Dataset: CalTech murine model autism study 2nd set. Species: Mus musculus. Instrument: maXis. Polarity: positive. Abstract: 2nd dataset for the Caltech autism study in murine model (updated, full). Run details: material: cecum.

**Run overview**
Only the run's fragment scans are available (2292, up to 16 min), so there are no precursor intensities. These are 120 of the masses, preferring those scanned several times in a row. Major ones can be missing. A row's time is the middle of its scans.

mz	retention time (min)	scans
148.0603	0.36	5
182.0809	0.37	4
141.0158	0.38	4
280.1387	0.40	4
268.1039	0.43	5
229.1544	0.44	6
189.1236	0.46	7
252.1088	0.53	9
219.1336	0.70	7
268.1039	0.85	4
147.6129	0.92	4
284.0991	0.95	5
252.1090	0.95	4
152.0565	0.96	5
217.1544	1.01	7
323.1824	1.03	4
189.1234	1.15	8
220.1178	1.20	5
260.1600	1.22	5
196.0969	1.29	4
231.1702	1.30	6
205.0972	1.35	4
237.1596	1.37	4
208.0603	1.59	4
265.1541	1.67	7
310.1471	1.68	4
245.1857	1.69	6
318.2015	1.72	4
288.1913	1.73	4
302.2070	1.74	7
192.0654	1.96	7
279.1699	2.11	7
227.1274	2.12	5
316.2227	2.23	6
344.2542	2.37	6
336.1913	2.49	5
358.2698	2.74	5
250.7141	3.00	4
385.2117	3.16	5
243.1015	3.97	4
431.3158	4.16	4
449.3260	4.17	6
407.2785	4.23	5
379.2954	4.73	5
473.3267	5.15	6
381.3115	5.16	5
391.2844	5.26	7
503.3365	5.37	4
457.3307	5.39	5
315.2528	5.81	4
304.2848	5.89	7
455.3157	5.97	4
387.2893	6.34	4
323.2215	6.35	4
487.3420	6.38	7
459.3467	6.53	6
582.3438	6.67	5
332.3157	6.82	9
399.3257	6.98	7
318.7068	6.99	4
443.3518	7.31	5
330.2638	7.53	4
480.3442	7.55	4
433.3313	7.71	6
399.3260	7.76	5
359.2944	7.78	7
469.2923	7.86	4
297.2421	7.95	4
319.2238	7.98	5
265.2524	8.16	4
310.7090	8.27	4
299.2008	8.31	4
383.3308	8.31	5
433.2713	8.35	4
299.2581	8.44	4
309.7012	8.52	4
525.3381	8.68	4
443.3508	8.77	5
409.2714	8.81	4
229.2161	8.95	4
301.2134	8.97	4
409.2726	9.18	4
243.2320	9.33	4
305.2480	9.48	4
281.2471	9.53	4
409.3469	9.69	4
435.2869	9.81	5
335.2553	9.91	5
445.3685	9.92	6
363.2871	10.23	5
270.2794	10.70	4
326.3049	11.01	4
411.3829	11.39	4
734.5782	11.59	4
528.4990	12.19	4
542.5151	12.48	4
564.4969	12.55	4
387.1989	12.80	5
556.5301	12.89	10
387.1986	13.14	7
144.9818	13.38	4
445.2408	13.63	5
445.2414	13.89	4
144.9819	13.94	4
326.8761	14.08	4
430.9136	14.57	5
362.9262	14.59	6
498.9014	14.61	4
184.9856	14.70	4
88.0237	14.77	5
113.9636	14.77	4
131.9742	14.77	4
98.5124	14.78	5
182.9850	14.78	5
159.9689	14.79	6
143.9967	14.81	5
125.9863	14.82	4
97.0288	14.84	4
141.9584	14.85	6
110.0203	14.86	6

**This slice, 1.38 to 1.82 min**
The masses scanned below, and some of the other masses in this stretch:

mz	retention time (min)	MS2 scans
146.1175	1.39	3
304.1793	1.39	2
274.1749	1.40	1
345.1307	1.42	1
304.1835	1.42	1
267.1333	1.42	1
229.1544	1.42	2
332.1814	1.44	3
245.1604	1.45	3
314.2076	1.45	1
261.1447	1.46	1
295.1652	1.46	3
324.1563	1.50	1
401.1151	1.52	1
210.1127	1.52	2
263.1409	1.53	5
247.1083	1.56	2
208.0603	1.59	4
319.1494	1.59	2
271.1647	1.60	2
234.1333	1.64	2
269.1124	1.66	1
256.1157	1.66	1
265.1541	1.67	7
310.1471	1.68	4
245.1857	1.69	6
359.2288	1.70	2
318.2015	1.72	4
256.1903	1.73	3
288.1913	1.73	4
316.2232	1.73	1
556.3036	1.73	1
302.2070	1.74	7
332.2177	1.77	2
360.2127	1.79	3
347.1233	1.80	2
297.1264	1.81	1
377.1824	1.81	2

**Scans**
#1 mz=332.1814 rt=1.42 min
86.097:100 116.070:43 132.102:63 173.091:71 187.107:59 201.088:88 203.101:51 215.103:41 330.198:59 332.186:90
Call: Small ions: 116.070 C5H10NO2+, 86.097 C5H12N+.

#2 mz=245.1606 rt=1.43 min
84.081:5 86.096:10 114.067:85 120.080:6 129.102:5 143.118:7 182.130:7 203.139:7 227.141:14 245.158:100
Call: Ranked ion formulas (unconfirmed): C10H21N4O3+, score 0.80. The first would be C10H20N4O3 as [M+H]+. If C10H21N4O3+: fragment formulas: 203.139 C9H19N2O3+, 182.130 C9H16N3O+, 143.118 C7H15N2O+, 129.102 C6H13N2O+, 120.080 C8H10N+, 114.067 C4H8N3O+, 86.096 C5H12N+, 84.081 C5H10N+.

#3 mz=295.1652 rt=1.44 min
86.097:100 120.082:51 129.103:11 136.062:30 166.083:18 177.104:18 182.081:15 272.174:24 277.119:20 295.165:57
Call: Tentatively H-Tyr-Leu-OH, CC(C)CC(NC(=O)C(N)Cc1ccc(O)cc1)C(=O)O or a related isomer (C15H22N2O4, [M+H]+). This scan alone may not settle the call. Confidence 0.66.
Chance of each structure for C15H22N2O4 [M+H]+:
- H-Tyr-Leu-OH, CC(C)CC(NC(=O)C(N)Cc1ccc(O)cc1)C(=O)O, p=0.11
- H-Tyr-Ile-OH, CCC(C)C(NC(=O)C(N)Cc1ccc(O)cc1)C(=O)O, p=0.06
- CCCCC(NC(=O)C(N)Cc1ccc(O)cc1)C(=O)O, p=0.06
- something else, p=0.77
Annotated peaks:
- m/z 86.097 C5H12N+
- m/z 120.082 C8H10N+
- m/z 129.103 C6H13N2O+
- m/z 136.062 C7H8N2O+•
- m/z 182.081 C9H12NO3+
- m/z 295.165 precursor

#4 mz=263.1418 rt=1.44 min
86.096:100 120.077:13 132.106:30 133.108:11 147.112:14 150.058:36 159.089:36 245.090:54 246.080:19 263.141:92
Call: Small ions: 147.112 C6H15N2O2+, 86.096 C5H12N+.

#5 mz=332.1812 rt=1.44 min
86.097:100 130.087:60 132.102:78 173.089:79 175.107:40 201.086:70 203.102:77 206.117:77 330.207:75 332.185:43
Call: Tentative composition C14H26N3O6+. Confidence 0.84.
Chance of each structure for C14H25N3O6 [M+H]+:
- Glu-Ala-Leu, CC(C)CC(NC(=O)C(C)NC(=O)C(N)CCC(=O)O)C(=O)O, p=0.14
- Ala-Glu-Ile, CCC(C)C(NC(=O)C(CCC(=O)O)NC(=O)C(C)N)C(=O)O, p=0.10
- Glu-Ala-Ile, CCC(C)C(NC(=O)C(C)NC(=O)C(N)CCC(=O)O)C(=O)O, p=0.05
- something else, p=0.71
Annotated peaks:
- m/z 86.097 C5H12N+
- m/z 130.087 C6H12NO2+
- m/z 132.102 C6H14NO2+
- m/z 175.107 C7H15N2O3+
- m/z 201.086 C8H13N2O4+
- m/z 203.102 C8H15N2O4+
- m/z 206.117 C12H16NO2+
- m/z 332.185 precursor

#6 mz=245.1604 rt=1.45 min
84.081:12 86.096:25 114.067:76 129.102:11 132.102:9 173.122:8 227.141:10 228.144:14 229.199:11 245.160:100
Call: C10H21N4O3+; most likely C10H20N4O3 as [M+H]+. No structure assigned. This scan alone may not settle the call. Confidence 0.74.
Annotated peaks:
- m/z 84.081 C5H10N+
- m/z 86.096 C5H12N+
- m/z 114.067 C4H8N3O+
- m/z 129.102 C6H13N2O+
- m/z 132.102 C6H14NO2+
- m/z 245.160 precursor

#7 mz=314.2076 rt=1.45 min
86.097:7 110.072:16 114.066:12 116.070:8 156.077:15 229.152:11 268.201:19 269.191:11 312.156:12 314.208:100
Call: Tentative composition C15H28N3O4+.

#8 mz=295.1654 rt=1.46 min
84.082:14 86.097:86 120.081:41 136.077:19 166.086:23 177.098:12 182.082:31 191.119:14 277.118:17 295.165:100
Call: Tentative composition C15H23N2O4+. Confidence 0.63. Likely class: Carboxylic acids and derivatives.
Chance of each structure for C15H22N2O4 [M+H]+:
- H-Leu-Tyr-OH, CC(C)CC(N)C(=O)NC(Cc1ccc(O)cc1)C(=O)O, p=0.13
- Ile-Tyr, CCC(C)C(N)C(=O)NC(Cc1ccc(O)cc1)C(=O)O, p=0.05
- something else, p=0.82
Annotated peaks:
- m/z 86.097 C5H12N+
- m/z 120.081 C8H10N+
- m/z 166.086 C9H12NO2+
- m/z 182.082 C9H12NO3+
- m/z 191.119 C11H15N2O+
- m/z 295.165 precursor

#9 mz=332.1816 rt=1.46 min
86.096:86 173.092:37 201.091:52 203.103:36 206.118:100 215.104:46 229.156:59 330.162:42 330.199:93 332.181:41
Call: C14H26N3O6+; most likely C14H25N3O6 as [M+H]+. No structure assigned. This scan alone may not settle the call. Confidence 0.92.
Annotated peaks:
- m/z 86.096 C5H12N+
- m/z 173.092 C7H13N2O3+
- m/z 201.091 C13H13O2+
- m/z 203.103 C8H15N2O4+
- m/z 206.118 C12H16NO2+
- m/z 215.104 C9H15N2O4+
- m/z 229.156 C11H21N2O3+
- m/z 332.181 precursor

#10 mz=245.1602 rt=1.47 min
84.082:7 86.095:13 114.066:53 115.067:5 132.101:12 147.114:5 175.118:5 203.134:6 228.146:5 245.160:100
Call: C10H21N4O3+; most likely C10H20N4O3 as [M+H]+. No structure assigned. This scan alone may not settle the call. Confidence 0.72.
Annotated peaks:
- m/z 84.082 C5H10N+
- m/z 114.066 C4H8N3O+
- m/z 132.101 C6H14NO2+
- m/z 175.118 C6H15N4O2+ (C4H6O lost)
- m/z 245.160 precursor

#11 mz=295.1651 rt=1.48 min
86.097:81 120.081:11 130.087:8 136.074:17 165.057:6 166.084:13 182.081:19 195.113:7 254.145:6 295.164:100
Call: Tentatively H-Leu-Tyr-OH, CC(C)CC(N)C(=O)NC(Cc1ccc(O)cc1)C(=O)O or a related isomer (C15H22N2O4, [M+H]+). Confidence 0.52. Likely class: Carboxylic acids and derivatives.
Annotated peaks:
- m/z 86.097 C5H12N+
- m/z 120.081 C8H10N+
- m/z 130.087 C6H12NO2+
- m/z 182.081 C9H12NO3+
- m/z 195.113 C10H15N2O2+
- m/z 295.164 precursor

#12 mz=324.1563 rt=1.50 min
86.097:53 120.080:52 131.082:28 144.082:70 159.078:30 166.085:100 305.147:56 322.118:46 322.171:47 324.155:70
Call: Tentative composition C15H22N3O5+.

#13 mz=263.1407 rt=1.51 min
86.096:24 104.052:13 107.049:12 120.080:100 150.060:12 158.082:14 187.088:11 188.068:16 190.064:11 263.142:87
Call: Ranked ion formulas (unconfirmed): C14H19N2O3+, score 0.10. Small ions: 86.096 C5H12N+.

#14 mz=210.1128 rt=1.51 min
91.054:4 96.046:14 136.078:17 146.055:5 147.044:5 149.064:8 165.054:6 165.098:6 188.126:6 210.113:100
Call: C11H16NO3+; most likely C11H15NO3 as [M+H]+. No structure assigned.

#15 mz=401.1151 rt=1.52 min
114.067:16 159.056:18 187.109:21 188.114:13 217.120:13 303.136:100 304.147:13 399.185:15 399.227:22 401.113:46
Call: [M+H]+ of C13H25N2O8PS; best candidate, uncertain: S-acetylphosphopantotheine, CC(=O)SCCNC(=O)CCNC(=O)C(O)C(C)(C)COP(=O)(O)O. This scan alone may not settle the call. Confidence 0.58.
Chance of each structure for C13H25N2O8PS [M+H]+:
- S-acetylphosphopantotheine, CC(=O)SCCNC(=O)CCNC(=O)C(O)C(C)(C)COP(=O)(O)O, p=0.58
- something else, p=0.42
Annotated peaks:
- m/z 159.056 C9H7N2O+
- m/z 187.109 C8H15N2O3+
- m/z 217.120 C9H17N2O4+
- m/z 303.136 C13H23N2O4S+ (H3PO4 lost)
- m/z 401.113 precursor

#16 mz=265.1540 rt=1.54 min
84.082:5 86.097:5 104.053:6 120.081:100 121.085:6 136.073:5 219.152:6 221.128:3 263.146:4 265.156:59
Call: [M+H]+ of C14H20N2O3; probably Phenylalanylvaline, CC(C)C(NC(=O)C(N)Cc1ccccc1)C(=O)O or a near isomer. Confidence 0.72. Likely class: Carboxylic acids and derivatives. This scan alone may not settle the call.
Annotated peaks:
- m/z 86.097 C5H12N+
- m/z 120.081 C8H10N+
- m/z 265.156 precursor

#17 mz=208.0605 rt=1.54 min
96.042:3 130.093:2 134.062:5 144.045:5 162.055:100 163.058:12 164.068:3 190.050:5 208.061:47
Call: C10H10NO4+; most likely C10H9NO4 as [M+H]+. No structure assigned. This scan alone may not settle the call. Confidence 0.91.
Chance of each structure for C10H9NO4 [M+H]+:
- 2-(6-hydroxy-2-oxo-1,3-dihydroindol-3-yl)acetic acid, O=C(O)CC1C(=O)Nc2cc(O)ccc21, p=0.07
- 2-(7-hydroxy-2-oxo-1,3-dihydroindol-3-yl)acetic acid, O=C(O)CC1C(=O)Nc2c(O)cccc21, p=0.06
- 2-(5-hydroxy-2-oxo-1,3-dihydroindol-3-yl)acetic acid, O=C(O)CC1C(=O)Nc2ccc(O)cc21 (in silico), p=0.04
- something else, p=0.83
Annotated peaks:
- m/z 144.045 C9H6NO+ (CH2O2 + H2O lost)
- m/z 162.055 C9H8NO2+ (CH2O2 lost)
- m/z 190.050 C10H8NO3+ (H2O lost)
- m/z 208.061 precursor

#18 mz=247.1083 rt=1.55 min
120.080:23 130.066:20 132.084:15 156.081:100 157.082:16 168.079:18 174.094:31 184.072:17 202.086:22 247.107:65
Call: C13H15N2O3+; most likely C13H14N2O3 as [M+H]+. No structure assigned. Confidence 0.71.
Chance of each structure for C13H14N2O3 [M+H]+:
- Hyrtioreticulin C, CC1NC(C(=O)O)Cc2c[nH]c3ccc(O)c1c23, p=0.10
- O=C(O)C1Cc2c([nH]c3ccccc23)C(CO)N1, p=0.06
- NC1CCc2cccc3c2N(C1=O)C(C(=O)O)C3, p=0.05
- something else, p=0.79
Annotated peaks:
- m/z 120.080 C8H10N+
- m/z 130.066 C9H8N+
- m/z 156.081 C11H10N+ (C2H5NO3 lost)
- m/z 168.079 C9H12O3+•
- m/z 202.086 C12H12NO2+ (CH3NO lost)
- m/z 247.107 precursor

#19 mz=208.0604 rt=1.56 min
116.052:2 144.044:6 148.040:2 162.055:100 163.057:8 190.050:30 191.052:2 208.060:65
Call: C10H10NO4+; most likely C10H9NO4 as [M+H]+. No structure assigned. Confidence 0.98.
Chance of each structure for C10H9NO4 [M+H]+:
- 2-(6-hydroxy-2-oxo-1,3-dihydroindol-3-yl)acetic acid, O=C(O)CC1C(=O)Nc2cc(O)ccc21, p=0.08
- 2-(7-hydroxy-2-oxo-1,3-dihydroindol-3-yl)acetic acid, O=C(O)CC1C(=O)Nc2c(O)cccc21, p=0.07
- 2-(5-hydroxy-2-oxo-1,3-dihydroindol-3-yl)acetic acid, O=C(O)CC1C(=O)Nc2ccc(O)cc21 (in silico), p=0.05
- something else, p=0.80
Annotated peaks:
- m/z 144.044 C9H6NO+ (CH2O2 + H2O lost)
- m/z 162.055 C9H8NO2+ (CH2O2 lost)
- m/z 190.050 C10H8NO3+ (H2O lost)
- m/z 208.060 precursor

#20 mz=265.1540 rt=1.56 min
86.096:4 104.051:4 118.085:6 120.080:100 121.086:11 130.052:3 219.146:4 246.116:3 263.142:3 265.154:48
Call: C14H21N2O3+; most likely C14H20N2O3 as [M+H]+. No structure assigned. This scan alone may not settle the call. Confidence 0.90.
Annotated peaks:
- m/z 118.085 C5H12NO2+
- m/z 120.080 C8H10N+
- m/z 265.154 precursor

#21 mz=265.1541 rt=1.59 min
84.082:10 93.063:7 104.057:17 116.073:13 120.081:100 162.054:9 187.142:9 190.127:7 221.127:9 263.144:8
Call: Tentative composition C14H21N2O3+. Confidence 0.58.
Annotated peaks:
- m/z 120.081 C8H10N+
- m/z 162.054 C9H8NO2+
- m/z 221.127 C12H17N2O2+ (C2H4O lost)

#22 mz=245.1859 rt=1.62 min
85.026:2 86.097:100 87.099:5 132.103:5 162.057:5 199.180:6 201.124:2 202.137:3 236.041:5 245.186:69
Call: C12H25N2O3+; most likely C12H24N2O3 as [M+H]+. No structure assigned. Confidence 0.82. Likely class: Carboxylic acids and derivatives. This scan alone may not settle the call.
Chance of each structure for C12H24N2O3 [M+H]+:
- Leucylleucine, CC(C)CC(N)C(=O)NC(CC(C)C)C(=O)O, p=0.09
- H-Leu-Ile-OH, CCC(C)C(NC(=O)C(N)CC(C)C)C(=O)O, p=0.07
- something else, p=0.84
Annotated peaks:
- m/z 86.097 C5H12N+
- m/z 132.103 C6H14NO2+
- m/z 199.180 C11H23N2O+ (CH2O2 lost)
- m/z 245.186 precursor

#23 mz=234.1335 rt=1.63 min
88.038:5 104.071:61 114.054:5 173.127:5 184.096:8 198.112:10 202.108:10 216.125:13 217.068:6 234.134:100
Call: Tentatively Hopantenic acid, CC(C)(CO)C(O)C(=O)NCCCC(=O)O or a related isomer (C10H19NO5, [M+H]+). Confidence 0.55. Likely class: Carboxylic acids and derivatives.
Chance of each structure for C10H19NO5 [M+H]+:
- Hopantenic acid, CC(C)(CO)C(O)C(=O)NCCCC(=O)O, p=0.34
- Methyl pantothenate, COC(=O)CCNC(=O)C(O)C(C)(C)CO, p=0.09
- something else, p=0.57
Annotated peaks:
- m/z 88.038 C3H6NO2+
- m/z 104.071 C4H10NO2+
- m/z 184.096 C9H14NO3+
- m/z 198.112 C10H16NO3+ (2 H2O lost)
- m/z 202.108 C9H16NO4+ (CH4O lost)
- m/z 216.125 C10H18NO4+ (H2O lost)
- m/z 234.134 precursor

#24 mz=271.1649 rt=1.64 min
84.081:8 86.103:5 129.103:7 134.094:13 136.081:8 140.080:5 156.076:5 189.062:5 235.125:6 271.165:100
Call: Small ions: 84.081 C5H10N+.

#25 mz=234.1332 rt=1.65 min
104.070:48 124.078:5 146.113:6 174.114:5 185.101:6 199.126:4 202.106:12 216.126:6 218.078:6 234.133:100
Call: C10H20NO5+; most likely C10H19NO5 as [M+H]+. No structure assigned. Confidence 0.87.
Chance of each structure for C10H19NO5 [M+H]+:
- Hopantenic acid, CC(C)(CO)C(O)C(=O)NCCCC(=O)O, p=0.18
- Methyl pantothenate, COC(=O)CCNC(=O)C(O)C(C)(C)CO, p=0.09
- something else, p=0.73
Annotated peaks:
- m/z 104.070 C4H10NO2+
- m/z 174.114 C8H16NO3+ (C2H4O2 lost)
- m/z 234.133 precursor

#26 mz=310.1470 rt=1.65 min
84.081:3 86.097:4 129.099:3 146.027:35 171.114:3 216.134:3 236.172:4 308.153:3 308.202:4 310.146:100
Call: Small ions: 86.097 C5H12N+, 84.081 C5H10N+.

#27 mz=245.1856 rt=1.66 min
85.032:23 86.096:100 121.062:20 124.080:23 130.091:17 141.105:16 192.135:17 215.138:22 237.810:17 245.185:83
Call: C12H25N2O3+; most likely C12H24N2O3 as [M+H]+. No structure assigned.

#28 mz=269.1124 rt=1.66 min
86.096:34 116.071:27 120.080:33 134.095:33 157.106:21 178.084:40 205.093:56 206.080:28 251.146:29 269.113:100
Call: Small ions: 116.071 C5H10NO2+, 86.096 C5H12N+.

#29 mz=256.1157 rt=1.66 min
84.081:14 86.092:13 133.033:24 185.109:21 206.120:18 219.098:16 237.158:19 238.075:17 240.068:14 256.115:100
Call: Appears at about the same time as scan 23, and the two masses fit one molecule, C10H19NO5, as [M+H]+ there and [M+Na]+ here. That would make the ion C10H19NNaO5+.

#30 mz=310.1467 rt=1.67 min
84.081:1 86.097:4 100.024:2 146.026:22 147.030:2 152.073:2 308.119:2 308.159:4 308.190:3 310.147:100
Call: Small ions: 86.097 C5H12N+, 84.081 C5H10N+.

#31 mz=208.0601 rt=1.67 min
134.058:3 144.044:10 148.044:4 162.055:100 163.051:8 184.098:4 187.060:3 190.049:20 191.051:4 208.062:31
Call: C10H10NO4+; most likely C10H9NO4 as [M+H]+. No structure assigned. This scan alone may not settle the call. Confidence 0.90.
Annotated peaks:
- m/z 144.044 C9H6NO+ (CH2O2 + H2O lost)
- m/z 162.055 C9H8NO2+ (CH2O2 lost)
- m/z 190.049 C10H8NO3+ (H2O lost)
- m/z 208.062 precursor

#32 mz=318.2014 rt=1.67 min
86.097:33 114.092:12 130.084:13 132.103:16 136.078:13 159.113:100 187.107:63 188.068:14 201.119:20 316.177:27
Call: C14H28N3O5+; most likely C14H27N3O5 as [M+H]+. No structure assigned. This scan alone may not settle the call. Confidence 0.71.
Annotated peaks:
- m/z 86.097 C5H12N+
- m/z 114.092 C6H12NO+
- m/z 132.103 C6H14NO2+
- m/z 159.113 C7H15N2O2+
- m/z 187.107 C8H15N2O3+

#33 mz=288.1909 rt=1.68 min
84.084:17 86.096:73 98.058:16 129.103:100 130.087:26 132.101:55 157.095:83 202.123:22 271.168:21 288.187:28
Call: C13H26N3O4+; most likely C13H25N3O4 as [M+H]+. No structure assigned. This scan alone may not settle the call. Confidence 0.79.
Annotated peaks:
- m/z 86.096 C5H12N+
- m/z 129.103 C6H13N2O+
- m/z 130.087 C6H12NO2+
- m/z 132.101 C6H14NO2+

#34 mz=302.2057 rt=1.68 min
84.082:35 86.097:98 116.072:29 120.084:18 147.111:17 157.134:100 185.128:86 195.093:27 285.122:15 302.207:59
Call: Tentative composition C14H28N3O4+. This scan alone may not settle the call. Confidence 0.83.
Annotated peaks:
- m/z 84.082 C5H10N+
- m/z 86.097 C5H12N+
- m/z 157.134 C8H17N2O+
- m/z 185.128 C9H17N2O2+
- m/z 302.207 precursor

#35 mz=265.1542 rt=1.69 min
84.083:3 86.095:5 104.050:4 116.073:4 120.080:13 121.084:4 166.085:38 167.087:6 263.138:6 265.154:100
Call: Tentative composition C14H21N2O3+. This scan alone may not settle the call.

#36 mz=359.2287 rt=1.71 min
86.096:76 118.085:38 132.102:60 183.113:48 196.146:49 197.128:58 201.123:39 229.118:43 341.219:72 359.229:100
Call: Tentative composition C16H31N4O5+. Confidence 0.84.
Chance of each structure for C16H30N4O5 [M+H]+:
- Leu-Asn-Ile, CCC(C)C(NC(=O)C(CC(N)=O)NC(=O)C(N)CC(C)C)C(=O)O, p=0.18
- Leu-Asn-Leu, CC(C)CC(N)C(=O)NC(CC(N)=O)C(=O)NC(CC(C)C)C(=O)O, p=0.10
- Ile-Asn-Ile, CCC(C)C(N)C(=O)NC(CC(N)=O)C(=O)NC(C(=O)O)C(C)CC, p=0.06
- Ile-Asn-Leu, CCC(C)C(N)C(=O)NC(CC(N)=O)C(=O)NC(CC(C)C)C(=O)O, p=0.04
- something else, p=0.62
Annotated peaks:
- m/z 86.096 C5H12N+
- m/z 118.085 C5H12NO2+
- m/z 132.102 C6H14NO2+
- m/z 183.113 C9H15N2O2+
- m/z 197.128 C10H17N2O2+
- m/z 201.123 C9H17N2O3+
- m/z 229.118 C10H17N2O4+
- m/z 341.219 C16H29N4O4+ (H2O lost)
- m/z 359.229 precursor

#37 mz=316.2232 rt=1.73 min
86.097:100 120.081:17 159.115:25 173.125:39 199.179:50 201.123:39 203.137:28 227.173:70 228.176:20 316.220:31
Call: C15H30N3O4+; most likely C15H29N3O4 as [M+H]+. No structure assigned. This scan alone may not settle the call. Confidence 0.84.
Annotated peaks:
- m/z 86.097 C5H12N+
- m/z 120.081 C8H10N+
- m/z 199.179 C11H23N2O+
- m/z 201.123 C9H17N2O3+
- m/z 316.220 precursor

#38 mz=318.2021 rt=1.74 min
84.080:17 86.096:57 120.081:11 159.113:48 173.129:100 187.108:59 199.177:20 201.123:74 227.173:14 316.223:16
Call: C14H28N3O5+; most likely C14H27N3O5 as [M+H]+. No structure assigned. Confidence 0.95. Likely class: Carboxylic acids and derivatives.
Annotated peaks:
- m/z 84.080 C5H10N+
- m/z 86.096 C5H12N+
- m/z 120.081 C8H10N+
- m/z 159.113 C7H15N2O2+
- m/z 173.129 C8H17N2O2+
- m/z 187.108 C8H15N2O3+
- m/z 201.123 C9H17N2O3+

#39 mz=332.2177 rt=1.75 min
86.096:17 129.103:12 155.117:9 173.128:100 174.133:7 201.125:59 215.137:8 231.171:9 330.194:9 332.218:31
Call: C15H30N3O5+; most likely C15H29N3O5 as [M+H]+. No structure assigned. Confidence 0.92.
Chance of each structure for C15H29N3O5 [M+H]+:
- Thr-Val-Ile, CCC(C)C(NC(=O)C(NC(=O)C(N)C(C)O)C(C)C)C(=O)O, p=0.13
- Thr-Val-Leu, CC(C)CC(NC(=O)C(NC(=O)C(N)C(C)O)C(C)C)C(=O)O, p=0.11
- something else, p=0.76
Annotated peaks:
- m/z 86.096 C5H12N+
- m/z 129.103 C6H13N2O+
- m/z 155.117 C8H15N2O+
- m/z 173.128 C8H17N2O2+
- m/z 201.125 C9H17N2O3+
- m/z 231.171 C11H23N2O3+
- m/z 332.218 precursor

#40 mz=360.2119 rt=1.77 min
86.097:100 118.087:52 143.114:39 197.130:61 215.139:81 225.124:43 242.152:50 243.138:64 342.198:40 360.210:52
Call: Ranked ion formulas (unconfirmed): C16H30N3O6+, score 0.23. Small ions: 118.087 C5H12NO2+, 86.097 C5H12N+.

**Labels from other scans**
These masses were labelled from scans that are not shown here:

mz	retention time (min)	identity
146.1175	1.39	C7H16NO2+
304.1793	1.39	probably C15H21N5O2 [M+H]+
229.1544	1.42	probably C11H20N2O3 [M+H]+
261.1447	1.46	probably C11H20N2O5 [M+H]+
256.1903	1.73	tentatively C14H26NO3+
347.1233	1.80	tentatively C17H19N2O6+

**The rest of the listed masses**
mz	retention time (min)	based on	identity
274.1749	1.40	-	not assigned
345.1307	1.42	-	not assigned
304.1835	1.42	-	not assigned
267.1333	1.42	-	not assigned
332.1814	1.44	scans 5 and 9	probably C14H25N3O6 [M+H]+
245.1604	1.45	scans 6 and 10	probably C10H20N4O3 [M+H]+
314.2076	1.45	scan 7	tentatively C15H28N3O4+
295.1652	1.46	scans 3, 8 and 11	tentatively H-Tyr-Leu-OH or an isomer, C15H22N2O4 [M+H]+
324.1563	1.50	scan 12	tentatively C15H22N3O5+
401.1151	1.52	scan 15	tentatively S-acetylphosphopantotheine, C13H25N2O8PS [M+H]+
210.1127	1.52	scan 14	probably C11H15NO3 [M+H]+
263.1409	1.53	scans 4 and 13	not assigned
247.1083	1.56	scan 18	probably C13H14N2O3 [M+H]+
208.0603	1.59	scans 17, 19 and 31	probably C10H9NO4 [M+H]+
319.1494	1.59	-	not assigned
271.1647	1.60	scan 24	not assigned
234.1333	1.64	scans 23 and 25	tentatively Hopantenic acid or an isomer, C10H19NO5 [M+H]+
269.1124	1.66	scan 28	not assigned
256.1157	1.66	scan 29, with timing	probably [M+Na]+ of the molecule that gives 234.1333 (tentatively Hopantenic acid or an isomer)
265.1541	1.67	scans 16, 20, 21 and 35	likely Phenylalanylvaline or an isomer, C14H20N2O3 [M+H]+
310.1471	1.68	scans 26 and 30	not assigned
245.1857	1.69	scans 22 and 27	probably C12H24N2O3 [M+H]+
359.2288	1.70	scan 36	tentatively C16H31N4O5+
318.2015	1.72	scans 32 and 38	probably C14H27N3O5 [M+H]+
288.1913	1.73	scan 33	probably C13H25N3O4 [M+H]+
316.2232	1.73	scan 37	probably C15H29N3O4 [M+H]+
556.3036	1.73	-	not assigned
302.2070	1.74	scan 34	tentatively C14H28N3O4+
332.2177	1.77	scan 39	probably C15H29N3O5 [M+H]+
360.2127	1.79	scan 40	not assigned
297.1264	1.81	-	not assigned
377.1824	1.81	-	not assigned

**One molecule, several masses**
- At 1.64 min, 2 masses probably come from one molecule, tentatively Hopantenic acid or an isomer (C10H19NO5): 234.1333 [M+H]+ and 256.1157 [M+Na]+.